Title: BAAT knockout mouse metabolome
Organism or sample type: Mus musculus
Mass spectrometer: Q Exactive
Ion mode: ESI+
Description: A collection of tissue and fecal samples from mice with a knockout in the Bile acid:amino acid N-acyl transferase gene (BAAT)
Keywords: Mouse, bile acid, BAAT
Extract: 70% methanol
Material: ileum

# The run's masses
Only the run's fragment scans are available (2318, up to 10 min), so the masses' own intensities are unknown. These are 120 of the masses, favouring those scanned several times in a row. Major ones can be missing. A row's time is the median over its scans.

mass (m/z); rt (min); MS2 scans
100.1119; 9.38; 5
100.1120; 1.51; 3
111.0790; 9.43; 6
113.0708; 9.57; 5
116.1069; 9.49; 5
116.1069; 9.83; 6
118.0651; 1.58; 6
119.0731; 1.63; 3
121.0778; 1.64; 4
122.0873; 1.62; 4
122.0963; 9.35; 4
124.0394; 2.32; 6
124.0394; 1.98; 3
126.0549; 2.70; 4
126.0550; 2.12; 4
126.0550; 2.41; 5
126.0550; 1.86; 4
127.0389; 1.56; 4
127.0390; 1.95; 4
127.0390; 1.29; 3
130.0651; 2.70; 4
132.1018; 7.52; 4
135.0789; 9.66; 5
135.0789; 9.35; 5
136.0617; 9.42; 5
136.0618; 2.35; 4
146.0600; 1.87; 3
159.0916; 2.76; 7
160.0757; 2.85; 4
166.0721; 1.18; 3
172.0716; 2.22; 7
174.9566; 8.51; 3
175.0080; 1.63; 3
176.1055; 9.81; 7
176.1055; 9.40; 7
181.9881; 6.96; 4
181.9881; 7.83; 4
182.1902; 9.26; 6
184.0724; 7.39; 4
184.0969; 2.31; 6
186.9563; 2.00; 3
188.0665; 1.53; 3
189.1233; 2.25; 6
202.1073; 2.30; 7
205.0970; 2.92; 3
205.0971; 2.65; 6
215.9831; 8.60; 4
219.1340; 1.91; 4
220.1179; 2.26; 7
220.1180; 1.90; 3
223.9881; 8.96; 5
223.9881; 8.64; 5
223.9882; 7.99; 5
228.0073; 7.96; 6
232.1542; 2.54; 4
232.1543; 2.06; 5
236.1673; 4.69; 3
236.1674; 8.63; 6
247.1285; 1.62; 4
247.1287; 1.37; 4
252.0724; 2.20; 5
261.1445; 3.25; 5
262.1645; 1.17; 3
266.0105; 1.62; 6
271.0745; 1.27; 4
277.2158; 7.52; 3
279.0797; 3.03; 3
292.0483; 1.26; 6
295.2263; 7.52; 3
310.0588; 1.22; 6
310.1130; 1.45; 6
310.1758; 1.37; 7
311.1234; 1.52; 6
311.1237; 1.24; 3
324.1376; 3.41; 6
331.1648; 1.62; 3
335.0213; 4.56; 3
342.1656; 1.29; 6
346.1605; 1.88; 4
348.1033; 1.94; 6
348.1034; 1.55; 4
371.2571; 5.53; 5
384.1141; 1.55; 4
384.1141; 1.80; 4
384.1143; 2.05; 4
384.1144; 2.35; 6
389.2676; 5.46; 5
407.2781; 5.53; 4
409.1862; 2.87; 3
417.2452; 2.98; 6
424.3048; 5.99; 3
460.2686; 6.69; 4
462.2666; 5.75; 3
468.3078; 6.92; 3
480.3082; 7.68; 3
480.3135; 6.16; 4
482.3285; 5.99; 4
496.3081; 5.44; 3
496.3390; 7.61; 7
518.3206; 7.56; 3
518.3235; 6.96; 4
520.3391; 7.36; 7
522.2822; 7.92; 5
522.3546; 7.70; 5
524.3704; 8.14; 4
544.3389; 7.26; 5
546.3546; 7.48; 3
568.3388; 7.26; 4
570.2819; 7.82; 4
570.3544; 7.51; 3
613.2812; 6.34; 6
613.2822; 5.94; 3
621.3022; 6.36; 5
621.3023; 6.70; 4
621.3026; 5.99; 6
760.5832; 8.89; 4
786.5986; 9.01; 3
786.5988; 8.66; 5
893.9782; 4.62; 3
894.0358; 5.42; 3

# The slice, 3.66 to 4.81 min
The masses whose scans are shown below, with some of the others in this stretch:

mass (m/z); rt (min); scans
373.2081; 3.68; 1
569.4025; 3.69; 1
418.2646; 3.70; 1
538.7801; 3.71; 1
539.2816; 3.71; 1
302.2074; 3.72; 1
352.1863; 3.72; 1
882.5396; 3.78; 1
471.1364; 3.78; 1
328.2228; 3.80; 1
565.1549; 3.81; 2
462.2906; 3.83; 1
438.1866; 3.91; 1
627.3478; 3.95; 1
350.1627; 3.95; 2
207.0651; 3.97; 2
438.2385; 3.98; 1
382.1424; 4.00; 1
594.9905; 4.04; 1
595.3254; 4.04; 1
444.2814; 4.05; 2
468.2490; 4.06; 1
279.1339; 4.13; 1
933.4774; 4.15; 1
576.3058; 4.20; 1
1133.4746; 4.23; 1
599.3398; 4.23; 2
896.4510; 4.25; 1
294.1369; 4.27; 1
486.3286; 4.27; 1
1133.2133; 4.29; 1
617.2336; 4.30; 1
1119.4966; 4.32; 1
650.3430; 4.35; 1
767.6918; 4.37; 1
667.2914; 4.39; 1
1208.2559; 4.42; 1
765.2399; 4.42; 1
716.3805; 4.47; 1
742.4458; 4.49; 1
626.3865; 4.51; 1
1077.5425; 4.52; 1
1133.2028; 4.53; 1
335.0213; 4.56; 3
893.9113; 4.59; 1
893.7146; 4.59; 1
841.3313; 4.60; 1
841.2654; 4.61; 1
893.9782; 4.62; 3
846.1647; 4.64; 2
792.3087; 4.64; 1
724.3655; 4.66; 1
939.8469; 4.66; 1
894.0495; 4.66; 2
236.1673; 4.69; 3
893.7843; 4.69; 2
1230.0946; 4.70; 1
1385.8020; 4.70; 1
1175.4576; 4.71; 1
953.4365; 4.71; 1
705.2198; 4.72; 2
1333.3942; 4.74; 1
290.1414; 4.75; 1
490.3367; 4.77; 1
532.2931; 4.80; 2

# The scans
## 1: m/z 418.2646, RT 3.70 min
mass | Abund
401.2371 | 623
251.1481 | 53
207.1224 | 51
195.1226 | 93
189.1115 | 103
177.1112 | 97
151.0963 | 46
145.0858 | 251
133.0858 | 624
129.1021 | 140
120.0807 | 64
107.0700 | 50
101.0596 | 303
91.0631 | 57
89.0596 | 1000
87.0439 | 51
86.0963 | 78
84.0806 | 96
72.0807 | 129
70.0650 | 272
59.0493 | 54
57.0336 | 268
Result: Ion formula C17H40NO10+; adduct and structure open. Class: Glycerolipids.
Assigned peaks: 57.0336 C3H5O+ | 59.0493 C3H7O+ | 87.0439 C4H7O2+ | 89.0596 C4H9O2+ | 101.0596 C5H9O2+ | 107.0700 C4H11O3+ | 133.0858 C6H13O3+ | 145.0858 C7H13O3+ | 151.0963 C6H15O4+ | 177.1112 C8H17O4+ | 189.1115 C9H17O4+ | 195.1226 C8H19O5+ | 207.1224 C9H19O5+ | 401.2371 C17H37O10+

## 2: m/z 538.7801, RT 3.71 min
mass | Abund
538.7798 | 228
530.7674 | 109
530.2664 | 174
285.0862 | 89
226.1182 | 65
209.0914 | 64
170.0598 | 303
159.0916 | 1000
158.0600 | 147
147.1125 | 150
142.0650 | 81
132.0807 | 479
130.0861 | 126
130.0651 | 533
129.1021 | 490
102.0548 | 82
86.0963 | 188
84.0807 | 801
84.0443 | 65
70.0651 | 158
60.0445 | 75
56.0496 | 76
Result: Low-mass fragments fit 159.0916 C10H11N2+, 147.1125 C6H15N2O2+, 142.0650 C10H8N+, 132.0807 C9H10N+, 130.0861 C6H12NO2+, 130.0651 C9H8N+, 129.1021 C6H13N2O+, 102.0548 C4H8NO2+, 86.0963 C5H12N+, 84.0807 C5H10N+, 84.0443 C4H6NO+, 70.0651 C4H8N+, 60.0445 C2H6NO+, 56.0496 C3H6N+. No confident formula. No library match.

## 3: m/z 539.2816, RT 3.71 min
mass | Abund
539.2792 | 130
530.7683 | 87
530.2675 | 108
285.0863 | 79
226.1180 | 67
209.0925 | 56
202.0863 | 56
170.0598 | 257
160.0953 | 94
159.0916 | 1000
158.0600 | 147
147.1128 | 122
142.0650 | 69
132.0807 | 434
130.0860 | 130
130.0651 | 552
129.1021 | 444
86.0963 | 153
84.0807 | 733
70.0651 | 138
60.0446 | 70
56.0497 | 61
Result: Tentative composition C24H39N6O8+. Another ion of the same compound would help confirm this.
Assigned peaks: 56.0497 C3H6N+ | 60.0446 C2H6NO+ | 70.0651 C4H8N+ | 84.0807 C5H10N+ | 86.0963 C5H12N+ | 129.1021 C6H13N2O+ | 130.0651 C9H8N+ | 130.0860 C6H12NO2+ | 132.0807 C9H10N+ | 142.0650 C10H8N+ | 147.1128 C6H15N2O2+ | 158.0600 C10H8NO+ | 159.0916 C10H11N2+ | 170.0598 C11H8NO+ | 202.0863 C12H12NO2+ | 209.0925 C10H13N2O3+ | 226.1180 C10H16N3O3+ | 285.0863 C15H13N2O4+ | 539.2792 C24H39N6O8+ precursor

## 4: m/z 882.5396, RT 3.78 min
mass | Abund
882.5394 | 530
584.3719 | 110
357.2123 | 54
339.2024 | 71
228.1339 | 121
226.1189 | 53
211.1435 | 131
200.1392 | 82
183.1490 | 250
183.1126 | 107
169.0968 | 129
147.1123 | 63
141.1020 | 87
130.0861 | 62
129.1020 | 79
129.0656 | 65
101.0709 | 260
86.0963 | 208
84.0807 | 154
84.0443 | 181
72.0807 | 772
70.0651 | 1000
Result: Ion C40H72N11O11+, likely [M+H]+ of C40H71N11O11; structure open. Class: Polypeptides.
Assigned peaks: 70.0651 C4H8N+ | 72.0807 C4H10N+ | 84.0443 C4H6NO+ | 84.0807 C5H10N+ | 86.0963 C5H12N+ | 101.0709 C4H9N2O+ | 129.0656 C5H9N2O2+ | 129.1020 C6H13N2O+ | 130.0861 C6H12NO2+ | 141.1020 C7H13N2O+ | 147.1123 C6H15N2O2+ | 169.0968 C8H13N2O2+ | 183.1126 C9H15N2O2+ | 183.1490 C10H19N2O+ | 200.1392 C9H18N3O2+ | 211.1435 C11H19N2O2+ | 226.1189 C10H16N3O3+ | 228.1339 C10H18N3O3+ | 882.5394 C40H72N11O11+ precursor

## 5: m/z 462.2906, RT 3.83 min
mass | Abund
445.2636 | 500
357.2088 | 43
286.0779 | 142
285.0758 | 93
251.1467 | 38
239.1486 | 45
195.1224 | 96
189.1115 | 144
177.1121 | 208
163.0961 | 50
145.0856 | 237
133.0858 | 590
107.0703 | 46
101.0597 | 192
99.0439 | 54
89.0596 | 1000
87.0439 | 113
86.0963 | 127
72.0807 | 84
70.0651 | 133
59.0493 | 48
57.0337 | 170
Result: Ion C19H44NO11+, likely [M+NH4]+ of C19H40O11; structure open. Class: Glycerolipids.
Assigned peaks: 57.0337 C3H5O+ | 59.0493 C3H7O+ | 87.0439 C4H7O2+ | 89.0596 C4H9O2+ | 99.0439 C5H7O2+ | 101.0597 C5H9O2+ | 107.0703 C4H11O3+ | 133.0858 C6H13O3+ | 145.0856 C7H13O3+ | 163.0961 C7H15O4+ | 177.1121 C8H17O4+ | 189.1115 C9H17O4+ | 195.1224 C8H19O5+ | 239.1486 C10H23O6+ | 445.2636 C19H41O11+
Possible structures for C19H40O11 [M+NH4]+ (probability): OCCOCCOCCOCCOCC(O)COCCOCCOCCOCCO (in silico) (6%) | OCCOCCOCCOCCOCCOCC(O)COCCOCCOCCO (in silico) (5%) | something else (89%)

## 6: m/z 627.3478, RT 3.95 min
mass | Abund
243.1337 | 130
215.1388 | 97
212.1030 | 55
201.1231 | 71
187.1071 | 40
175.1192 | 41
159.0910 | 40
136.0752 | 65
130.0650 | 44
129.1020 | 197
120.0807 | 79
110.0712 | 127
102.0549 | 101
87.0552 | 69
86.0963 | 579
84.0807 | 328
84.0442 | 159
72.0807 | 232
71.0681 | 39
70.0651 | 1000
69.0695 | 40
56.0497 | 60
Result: Low-mass fragments fit 136.0752 C8H10NO+, 129.1020 C6H13N2O+, 120.0807 C8H10N+, 110.0712 C5H8N3+, 102.0549 C4H8NO2+, 87.0552 C3H7N2O+, 86.0963 C5H12N+, 84.0807 C5H10N+, 84.0442 C4H6NO+, 72.0807 C4H10N+, 70.0651 C4H8N+, 56.0497 C3H6N+. No confident formula. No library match.

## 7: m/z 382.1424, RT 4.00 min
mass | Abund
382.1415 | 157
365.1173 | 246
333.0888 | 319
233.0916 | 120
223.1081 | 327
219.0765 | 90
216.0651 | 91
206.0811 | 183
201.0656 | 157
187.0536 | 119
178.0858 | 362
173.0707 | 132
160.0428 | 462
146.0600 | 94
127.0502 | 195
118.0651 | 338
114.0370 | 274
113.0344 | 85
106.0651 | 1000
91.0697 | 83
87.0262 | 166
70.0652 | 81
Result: Ion formula C17H24N3O5S+; adduct and structure open. Class: Carboxylic acids and derivatives.
Assigned peaks: 70.0652 C4H8N+ | 87.0262 C4H7S+ | 106.0651 C7H8N+ | 113.0344 C4H5N2O2+ | 114.0370 C5H8NS+ | 118.0651 C8H8N+ | 127.0502 C5H7N2O2+ | 146.0600 C9H8NO+ | 160.0428 C6H10NO2S+ | 173.0707 C10H9N2O+ | 178.0858 C10H12NO2+ | 201.0656 C11H9N2O2+ | 206.0811 C11H12NO3+ | 219.0765 C11H11N2O3+ | 223.1081 C11H15N2O3+ | 233.0916 C12H13N2O3+ | 333.0888 C16H17N2O4S+ | 365.1173 C17H21N2O5S+ | 382.1415 C17H24N3O5S+ precursor

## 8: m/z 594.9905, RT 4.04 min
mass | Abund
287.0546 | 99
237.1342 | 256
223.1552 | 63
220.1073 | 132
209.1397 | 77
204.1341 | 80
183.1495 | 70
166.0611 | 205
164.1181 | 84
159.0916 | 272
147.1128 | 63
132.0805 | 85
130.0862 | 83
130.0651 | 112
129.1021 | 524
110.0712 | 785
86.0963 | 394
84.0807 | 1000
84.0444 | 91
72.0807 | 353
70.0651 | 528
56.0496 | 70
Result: Low-mass fragments fit 164.1181 C9H14N3+, 159.0916 C10H11N2+, 147.1128 C6H15N2O2+, 132.0805 C9H10N+, 130.0862 C6H12NO2+, 130.0651 C9H8N+, 129.1021 C6H13N2O+, 110.0712 C5H8N3+, 86.0963 C5H12N+, 84.0807 C5H10N+, 84.0444 C4H6NO+, 72.0807 C4H10N+, 70.0651 C4H8N+, 56.0496 C3H6N+. No confident formula. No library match.

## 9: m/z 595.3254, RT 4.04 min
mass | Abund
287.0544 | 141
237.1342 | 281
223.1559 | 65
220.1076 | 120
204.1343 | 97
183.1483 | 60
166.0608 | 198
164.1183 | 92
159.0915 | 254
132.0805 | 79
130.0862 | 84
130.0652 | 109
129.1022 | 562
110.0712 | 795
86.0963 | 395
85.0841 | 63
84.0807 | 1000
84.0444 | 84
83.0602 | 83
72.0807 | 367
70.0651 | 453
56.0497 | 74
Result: Low-mass fragments fit 164.1183 C9H14N3+, 159.0915 C10H11N2+, 132.0805 C9H10N+, 130.0862 C6H12NO2+, 130.0652 C9H8N+, 129.1022 C6H13N2O+, 110.0712 C5H8N3+, 86.0963 C5H12N+, 84.0807 C5H10N+, 84.0444 C4H6NO+, 83.0602 C4H7N2+, 72.0807 C4H10N+, 70.0651 C4H8N+, 56.0497 C3H6N+. No confident formula. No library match.

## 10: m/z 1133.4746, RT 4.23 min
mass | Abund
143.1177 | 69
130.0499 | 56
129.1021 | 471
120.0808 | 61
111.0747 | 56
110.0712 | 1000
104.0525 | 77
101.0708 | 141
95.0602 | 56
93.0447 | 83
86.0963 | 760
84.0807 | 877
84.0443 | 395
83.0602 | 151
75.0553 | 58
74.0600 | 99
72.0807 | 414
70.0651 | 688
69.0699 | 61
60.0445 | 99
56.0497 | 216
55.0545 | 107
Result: Low-mass fragments fit 143.1177 C7H15N2O+, 130.0499 C5H8NO3+, 129.1021 C6H13N2O+, 120.0808 C8H10N+, 110.0712 C5H8N3+, 101.0708 C4H9N2O+, 95.0602 C5H7N2+, 93.0447 C5H5N2+, 86.0963 C5H12N+, 84.0807 C5H10N+, 84.0443 C4H6NO+, 83.0602 C4H7N2+, 75.0553 C2H7N2O+, 74.0600 C3H8NO+, 72.0807 C4H10N+, 70.0651 C4H8N+, 69.0699 C5H9+, 60.0445 C2H6NO+, 56.0497 C3H6N+, 55.0545 C4H7+. No confident formula. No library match.

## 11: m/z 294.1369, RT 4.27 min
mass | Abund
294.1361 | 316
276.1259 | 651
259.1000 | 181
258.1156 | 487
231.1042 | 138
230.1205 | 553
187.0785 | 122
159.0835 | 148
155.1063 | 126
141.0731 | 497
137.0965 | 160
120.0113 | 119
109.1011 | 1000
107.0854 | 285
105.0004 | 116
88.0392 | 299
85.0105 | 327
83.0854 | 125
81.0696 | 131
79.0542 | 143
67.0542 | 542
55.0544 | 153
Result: Ion C12H24NO5S+, likely [M+H]+ of C12H23NO5S; structure open.
Assigned peaks: 55.0544 C4H7+ | 67.0542 C5H7+ | 79.0542 C6H7+ | 81.0696 C6H9+ | 83.0854 C6H11+ | 85.0105 C4H5S+ | 88.0392 C3H6NO2+ | 105.0004 C3H5O2S+ | 107.0854 C8H11+ | 109.1011 C8H13+ | 120.0113 C3H6NO2S+ | 137.0965 C9H13O+ | 141.0731 C8H13S+ | 155.1063 C9H15O2+ | 159.0835 C8H15OS+ | 187.0785 C9H15O2S+ | 230.1205 C11H20NO2S+ | 231.1042 C11H19O3S+ | 258.1156 C12H20NO3S+ | 259.1000 C12H19O4S+ | 276.1259 C12H22NO4S+ | 294.1361 C12H24NO5S+ precursor

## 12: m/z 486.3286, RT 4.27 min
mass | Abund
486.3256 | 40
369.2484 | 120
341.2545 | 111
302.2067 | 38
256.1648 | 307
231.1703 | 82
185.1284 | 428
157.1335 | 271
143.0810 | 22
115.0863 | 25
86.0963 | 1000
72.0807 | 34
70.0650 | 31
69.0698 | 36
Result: Ion C23H44N5O6+, likely [M+H]+ of C23H43N5O6; structure open.
Assigned peaks: 86.0963 C5H12N+ | 157.1335 C8H17N2O+ | 185.1284 C9H17N2O2+ | 231.1703 C11H23N2O3+ | 256.1648 C12H22N3O3+ | 341.2545 C17H33N4O3+ | 369.2484 C18H33N4O4+ | 486.3256 C23H44N5O6+ precursor

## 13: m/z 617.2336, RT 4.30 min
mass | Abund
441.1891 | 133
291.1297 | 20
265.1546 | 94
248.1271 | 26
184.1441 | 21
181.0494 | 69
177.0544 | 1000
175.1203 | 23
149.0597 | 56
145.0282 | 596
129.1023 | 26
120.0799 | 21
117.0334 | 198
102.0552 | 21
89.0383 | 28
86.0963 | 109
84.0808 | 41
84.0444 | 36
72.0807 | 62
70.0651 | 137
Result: Ion C30H37N2O12+, likely [M+H]+ of C30H36N2O12; structure open.
Assigned peaks: 70.0651 C4H8N+ | 72.0807 C4H10N+ | 84.0808 C5H10N+ | 86.0963 C5H12N+ | 117.0334 C8H5O+ | 145.0282 C9H5O2+ | 149.0597 C9H9O2+ | 177.0544 C10H9O3+ | 181.0494 C9H9O4+ | 265.1546 C14H21N2O3+ | 441.1891 C25H29O7+
Possible structures for C30H36N2O12 [M+H]+ (probability): COc1cc(C=CC(=O)NCCCCNC(=O)C=Cc2ccc(OC3OC(C(=O)O)C(O)C(O)C3O)c(OC)c2)ccc1O (in silico) (15%) | something else (85%)

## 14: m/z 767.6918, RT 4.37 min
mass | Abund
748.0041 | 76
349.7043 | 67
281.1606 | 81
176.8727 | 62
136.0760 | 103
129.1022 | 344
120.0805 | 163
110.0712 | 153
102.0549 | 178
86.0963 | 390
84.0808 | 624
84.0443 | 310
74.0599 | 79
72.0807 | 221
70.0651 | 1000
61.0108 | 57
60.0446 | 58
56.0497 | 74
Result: Low-mass fragments fit 136.0760 C8H10NO+, 129.1022 C6H13N2O+, 120.0805 C8H10N+, 110.0712 C5H8N3+, 102.0549 C4H8NO2+, 86.0963 C5H12N+, 84.0808 C5H10N+, 84.0443 C4H6NO+, 74.0599 C3H8NO+, 72.0807 C4H10N+, 70.0651 C4H8N+, 60.0446 C2H6NO+, 56.0497 C3H6N+. No confident formula. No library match.

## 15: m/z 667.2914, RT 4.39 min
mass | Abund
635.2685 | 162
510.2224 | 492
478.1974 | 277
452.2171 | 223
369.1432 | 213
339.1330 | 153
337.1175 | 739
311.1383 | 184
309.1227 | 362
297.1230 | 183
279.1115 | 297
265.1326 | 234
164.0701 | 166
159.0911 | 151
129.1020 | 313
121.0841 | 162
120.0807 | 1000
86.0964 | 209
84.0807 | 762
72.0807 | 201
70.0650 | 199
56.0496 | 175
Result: Tentative composition C29H43N6O12+. This spectrum alone may not be enough to confirm it.
Assigned peaks: 56.0496 C3H6N+ | 70.0650 C4H8N+ | 72.0807 C4H10N+ | 84.0807 C5H10N+ | 86.0964 C5H12N+ | 120.0807 C8H10N+ | 129.1020 C6H13N2O+ | 159.0911 C10H11N2+ | 164.0701 C9H10NO2+ | 265.1326 C17H17N2O+ | 297.1230 C17H17N2O3+ | 309.1227 C18H17N2O3+ | 311.1383 C18H19N2O3+ | 337.1175 C19H17N2O4+ | 339.1330 C19H19N2O4+ | 369.1432 C20H21N2O5+ | 452.2171 C25H30N3O5+ | 478.1974 C26H28N3O6+ | 510.2224 C27H32N3O7+ | 635.2685 C28H39N6O11+
Possible structures for C29H42N6O12 [M+H]+ (probability): CC(NC(=O)C(CCC(=O)O)NC(=O)C(NC(=O)CNC(=O)C(CCC(=O)O)NC(=O)C(N)Cc1ccc(O)cc1)C(C)C)C(=O)O (in silico) (10%) | something else (90%)

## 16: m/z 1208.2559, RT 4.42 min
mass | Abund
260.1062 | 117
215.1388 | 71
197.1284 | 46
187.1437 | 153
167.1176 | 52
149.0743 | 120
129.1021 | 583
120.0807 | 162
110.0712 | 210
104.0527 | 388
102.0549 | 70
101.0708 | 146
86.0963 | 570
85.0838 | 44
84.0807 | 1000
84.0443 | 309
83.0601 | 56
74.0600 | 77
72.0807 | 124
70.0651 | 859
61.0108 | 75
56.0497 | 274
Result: Low-mass fragments fit 167.1176 C9H15N2O+, 129.1021 C6H13N2O+, 120.0807 C8H10N+, 110.0712 C5H8N3+, 102.0549 C4H8NO2+, 101.0708 C4H9N2O+, 86.0963 C5H12N+, 84.0807 C5H10N+, 84.0443 C4H6NO+, 83.0601 C4H7N2+, 74.0600 C3H8NO+, 72.0807 C4H10N+, 70.0651 C4H8N+, 56.0497 C3H6N+. No confident formula. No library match.

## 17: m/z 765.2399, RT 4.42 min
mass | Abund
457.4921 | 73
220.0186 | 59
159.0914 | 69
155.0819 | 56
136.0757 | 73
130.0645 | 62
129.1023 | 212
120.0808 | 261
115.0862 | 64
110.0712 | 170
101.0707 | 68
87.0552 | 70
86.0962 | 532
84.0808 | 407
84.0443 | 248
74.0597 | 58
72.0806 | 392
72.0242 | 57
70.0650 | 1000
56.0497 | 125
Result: Low-mass fragments fit 159.0914 C10H11N2+, 155.0819 C7H11N2O2+, 136.0757 C8H10NO+, 130.0645 C9H8N+, 129.1023 C6H13N2O+, 120.0808 C8H10N+, 115.0862 C5H11N2O+, 110.0712 C5H8N3+, 101.0707 C4H9N2O+, 87.0552 C3H7N2O+, 86.0962 C5H12N+, 84.0808 C5H10N+, 84.0443 C4H6NO+, 74.0597 C3H8NO+, 72.0806 C4H10N+, 70.0650 C4H8N+, 56.0497 C3H6N+. No confident formula. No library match.

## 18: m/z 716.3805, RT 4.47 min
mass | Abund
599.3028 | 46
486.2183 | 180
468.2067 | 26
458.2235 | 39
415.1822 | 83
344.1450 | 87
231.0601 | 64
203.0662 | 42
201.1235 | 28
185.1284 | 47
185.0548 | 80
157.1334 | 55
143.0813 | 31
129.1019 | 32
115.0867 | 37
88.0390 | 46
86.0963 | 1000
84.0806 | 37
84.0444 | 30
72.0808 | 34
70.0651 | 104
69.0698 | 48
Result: Ion C31H54N7O12+, likely [M+H]+ of C31H53N7O12; structure open. Class: Carboxylic acids and derivatives.
Assigned peaks: 69.0698 C5H9+ | 70.0651 C4H8N+ | 86.0963 C5H12N+ | 88.0390 C3H6NO2+ | 157.1334 C8H17N2O+ | 185.0548 C7H9N2O4+ | 185.1284 C9H17N2O2+ | 203.0662 C7H11N2O5+ | 231.0601 C8H11N2O6+ | 486.2183 C20H32N5O9+ | 599.3028 C26H43N6O10+

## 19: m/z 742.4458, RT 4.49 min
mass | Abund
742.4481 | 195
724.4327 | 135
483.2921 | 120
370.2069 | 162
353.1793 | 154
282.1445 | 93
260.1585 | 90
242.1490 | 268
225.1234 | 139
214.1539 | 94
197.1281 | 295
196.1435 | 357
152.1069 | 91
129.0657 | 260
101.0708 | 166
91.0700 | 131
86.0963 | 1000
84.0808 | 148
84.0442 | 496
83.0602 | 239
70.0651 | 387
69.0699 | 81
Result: Candidate ion formulas, none certain: C39H58F2N7O5+, score 0.74; C37H64N3O12+, score 0.19. The first would be C39H57F2N7O5 as [M+H]+. Under C39H58F2N7O5+: assigned product ions: 724.4327 C39H56F2N7O4+, 370.2069 C16H28N5O5+, 282.1445 C13H20N3O4+, 242.1490 C11H20N3O3+, 214.1539 C10H20N3O2+, 197.1281 C10H17N2O2+, 196.1435 C10H18N3O+, 152.1069 C9H14NO+, 129.0657 C5H9N2O2+, 101.0708 C4H9N2O+, 86.0963 C5H12N+, 84.0808 C5H10N+, 84.0442 C4H6NO+, 83.0602 C4H7N2+, 70.0651 C4H8N+, 69.0699 C5H9+. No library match.

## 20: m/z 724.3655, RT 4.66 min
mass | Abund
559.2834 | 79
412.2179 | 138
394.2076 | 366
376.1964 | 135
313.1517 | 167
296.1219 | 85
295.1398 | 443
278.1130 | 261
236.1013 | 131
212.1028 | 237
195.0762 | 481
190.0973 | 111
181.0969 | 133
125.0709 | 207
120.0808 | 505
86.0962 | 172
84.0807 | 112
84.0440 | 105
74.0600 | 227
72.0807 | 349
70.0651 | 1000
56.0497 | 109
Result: Low-mass fragments fit 125.0709 C6H9N2O+, 120.0808 C8H10N+, 86.0962 C5H12N+, 84.0807 C5H10N+, 84.0440 C4H6NO+, 74.0600 C3H8NO+, 72.0807 C4H10N+, 70.0651 C4H8N+, 56.0497 C3H6N+. No confident formula. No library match.

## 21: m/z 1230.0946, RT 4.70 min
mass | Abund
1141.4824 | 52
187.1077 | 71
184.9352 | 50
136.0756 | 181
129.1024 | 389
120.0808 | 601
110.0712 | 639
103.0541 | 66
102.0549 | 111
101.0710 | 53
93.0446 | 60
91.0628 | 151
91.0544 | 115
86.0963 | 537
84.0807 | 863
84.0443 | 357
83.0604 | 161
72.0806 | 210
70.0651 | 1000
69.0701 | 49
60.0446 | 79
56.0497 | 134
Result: Low-mass fragments fit 136.0756 C8H10NO+, 129.1024 C6H13N2O+, 120.0808 C8H10N+, 110.0712 C5H8N3+, 103.0541 C8H7+, 102.0549 C4H8NO2+, 101.0710 C4H9N2O+, 93.0446 C5H5N2+, 91.0544 C7H7+, 86.0963 C5H12N+, 84.0807 C5H10N+, 84.0443 C4H6NO+, 83.0604 C4H7N2+, 72.0806 C4H10N+, 70.0651 C4H8N+, 60.0446 C2H6NO+, 56.0497 C3H6N+. No confident formula. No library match.

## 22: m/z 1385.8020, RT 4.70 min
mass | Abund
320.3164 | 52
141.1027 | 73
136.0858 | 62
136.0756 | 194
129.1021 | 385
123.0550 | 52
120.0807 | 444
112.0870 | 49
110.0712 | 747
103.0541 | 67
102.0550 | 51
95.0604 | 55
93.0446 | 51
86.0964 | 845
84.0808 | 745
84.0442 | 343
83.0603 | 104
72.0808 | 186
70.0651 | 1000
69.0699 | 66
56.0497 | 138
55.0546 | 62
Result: Low-mass fragments fit 141.1027 C7H13N2O+, 136.0756 C8H10NO+, 129.1021 C6H13N2O+, 123.0550 C6H7N2O+, 120.0807 C8H10N+, 110.0712 C5H8N3+, 103.0541 C8H7+, 102.0550 C4H8NO2+, 95.0604 C5H7N2+, 93.0446 C5H5N2+, 86.0964 C5H12N+, 84.0808 C5H10N+, 84.0442 C4H6NO+, 83.0603 C4H7N2+, 72.0808 C4H10N+, 70.0651 C4H8N+, 69.0699 C5H9+, 56.0497 C3H6N+, 55.0546 C4H7+. No confident formula. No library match.

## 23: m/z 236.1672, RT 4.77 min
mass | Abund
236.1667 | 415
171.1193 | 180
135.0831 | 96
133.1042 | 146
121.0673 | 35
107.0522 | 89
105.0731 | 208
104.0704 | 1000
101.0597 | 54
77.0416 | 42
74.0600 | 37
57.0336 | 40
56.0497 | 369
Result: Candidate ion formulas, none certain: C11H26NO2S+, score 0.74. The first would be C11H25NO2S as [M+H]+. Under C11H26NO2S+: fragments: 171.1193 C10H19S+, 135.0831 C6H15OS+, 133.1042 C7H17S+, 107.0522 C4H11OS+, 104.0704 C4H10NO2+, 101.0597 C5H9O2+, 77.0416 C3H9S+, 56.0497 C3H6N+. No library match.

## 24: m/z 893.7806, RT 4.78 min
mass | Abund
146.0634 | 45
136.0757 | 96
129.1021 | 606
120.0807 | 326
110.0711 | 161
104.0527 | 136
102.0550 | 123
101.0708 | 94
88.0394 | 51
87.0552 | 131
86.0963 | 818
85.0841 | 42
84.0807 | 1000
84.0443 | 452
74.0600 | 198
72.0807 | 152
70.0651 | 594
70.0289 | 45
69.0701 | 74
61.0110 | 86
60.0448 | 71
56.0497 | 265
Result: Low-mass fragments fit 136.0757 C8H10NO+, 129.1021 C6H13N2O+, 120.0807 C8H10N+, 110.0711 C5H8N3+, 102.0550 C4H8NO2+, 101.0708 C4H9N2O+, 88.0394 C3H6NO2+, 87.0552 C3H7N2O+, 86.0963 C5H12N+, 84.0807 C5H10N+, 84.0443 C4H6NO+, 74.0600 C3H8NO+, 72.0807 C4H10N+, 70.0651 C4H8N+, 69.0701 C5H9+, 60.0448 C2H6NO+, 56.0497 C3H6N+. No confident formula. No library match.

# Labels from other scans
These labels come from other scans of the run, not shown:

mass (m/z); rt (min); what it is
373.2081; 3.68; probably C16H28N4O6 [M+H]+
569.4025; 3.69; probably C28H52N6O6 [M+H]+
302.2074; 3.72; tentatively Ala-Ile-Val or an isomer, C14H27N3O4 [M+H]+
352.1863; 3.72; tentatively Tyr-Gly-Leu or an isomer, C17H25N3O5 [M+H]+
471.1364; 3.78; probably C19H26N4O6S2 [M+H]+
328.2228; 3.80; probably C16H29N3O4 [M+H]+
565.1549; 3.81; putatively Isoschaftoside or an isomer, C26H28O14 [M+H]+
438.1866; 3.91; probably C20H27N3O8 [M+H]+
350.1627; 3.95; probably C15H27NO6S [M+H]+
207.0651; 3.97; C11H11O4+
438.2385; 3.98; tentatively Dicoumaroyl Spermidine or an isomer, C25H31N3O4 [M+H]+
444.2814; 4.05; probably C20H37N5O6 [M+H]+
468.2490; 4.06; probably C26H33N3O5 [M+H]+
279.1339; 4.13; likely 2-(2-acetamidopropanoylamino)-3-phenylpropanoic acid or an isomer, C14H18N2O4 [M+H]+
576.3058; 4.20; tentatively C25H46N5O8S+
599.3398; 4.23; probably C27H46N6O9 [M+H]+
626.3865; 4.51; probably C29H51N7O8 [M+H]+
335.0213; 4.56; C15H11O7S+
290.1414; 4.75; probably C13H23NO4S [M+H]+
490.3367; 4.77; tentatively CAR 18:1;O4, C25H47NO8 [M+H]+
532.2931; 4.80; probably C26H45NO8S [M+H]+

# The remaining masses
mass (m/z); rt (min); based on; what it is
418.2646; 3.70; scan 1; C17H40NO10+
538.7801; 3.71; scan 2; no label
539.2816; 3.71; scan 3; tentatively C24H39N6O8+
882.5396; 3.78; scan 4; probably C40H71N11O11 [M+H]+
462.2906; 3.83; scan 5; probably C19H40O11 [M+NH4]+
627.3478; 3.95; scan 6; no label
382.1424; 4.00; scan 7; C17H24N3O5S+
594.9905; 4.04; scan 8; no label
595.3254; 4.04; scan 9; no label
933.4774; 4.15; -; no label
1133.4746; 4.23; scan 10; no label
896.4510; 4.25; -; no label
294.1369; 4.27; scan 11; probably C12H23NO5S [M+H]+
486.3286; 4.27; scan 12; probably C23H43N5O6 [M+H]+
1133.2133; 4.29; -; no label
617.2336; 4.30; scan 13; probably C30H36N2O12 [M+H]+
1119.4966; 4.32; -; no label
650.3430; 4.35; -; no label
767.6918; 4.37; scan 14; no label
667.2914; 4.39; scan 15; tentatively C29H43N6O12+
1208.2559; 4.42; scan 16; no label
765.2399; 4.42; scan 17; no label
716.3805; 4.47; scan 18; probably C31H53N7O12 [M+H]+
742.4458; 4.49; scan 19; no label
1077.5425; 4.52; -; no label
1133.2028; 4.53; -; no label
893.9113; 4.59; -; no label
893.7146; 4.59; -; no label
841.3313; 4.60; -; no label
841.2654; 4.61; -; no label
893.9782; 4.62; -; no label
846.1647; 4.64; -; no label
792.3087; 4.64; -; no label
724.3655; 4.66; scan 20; no label
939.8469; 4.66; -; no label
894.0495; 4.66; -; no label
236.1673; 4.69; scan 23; no label
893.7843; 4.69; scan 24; no label
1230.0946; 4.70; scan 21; no label
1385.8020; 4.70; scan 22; no label
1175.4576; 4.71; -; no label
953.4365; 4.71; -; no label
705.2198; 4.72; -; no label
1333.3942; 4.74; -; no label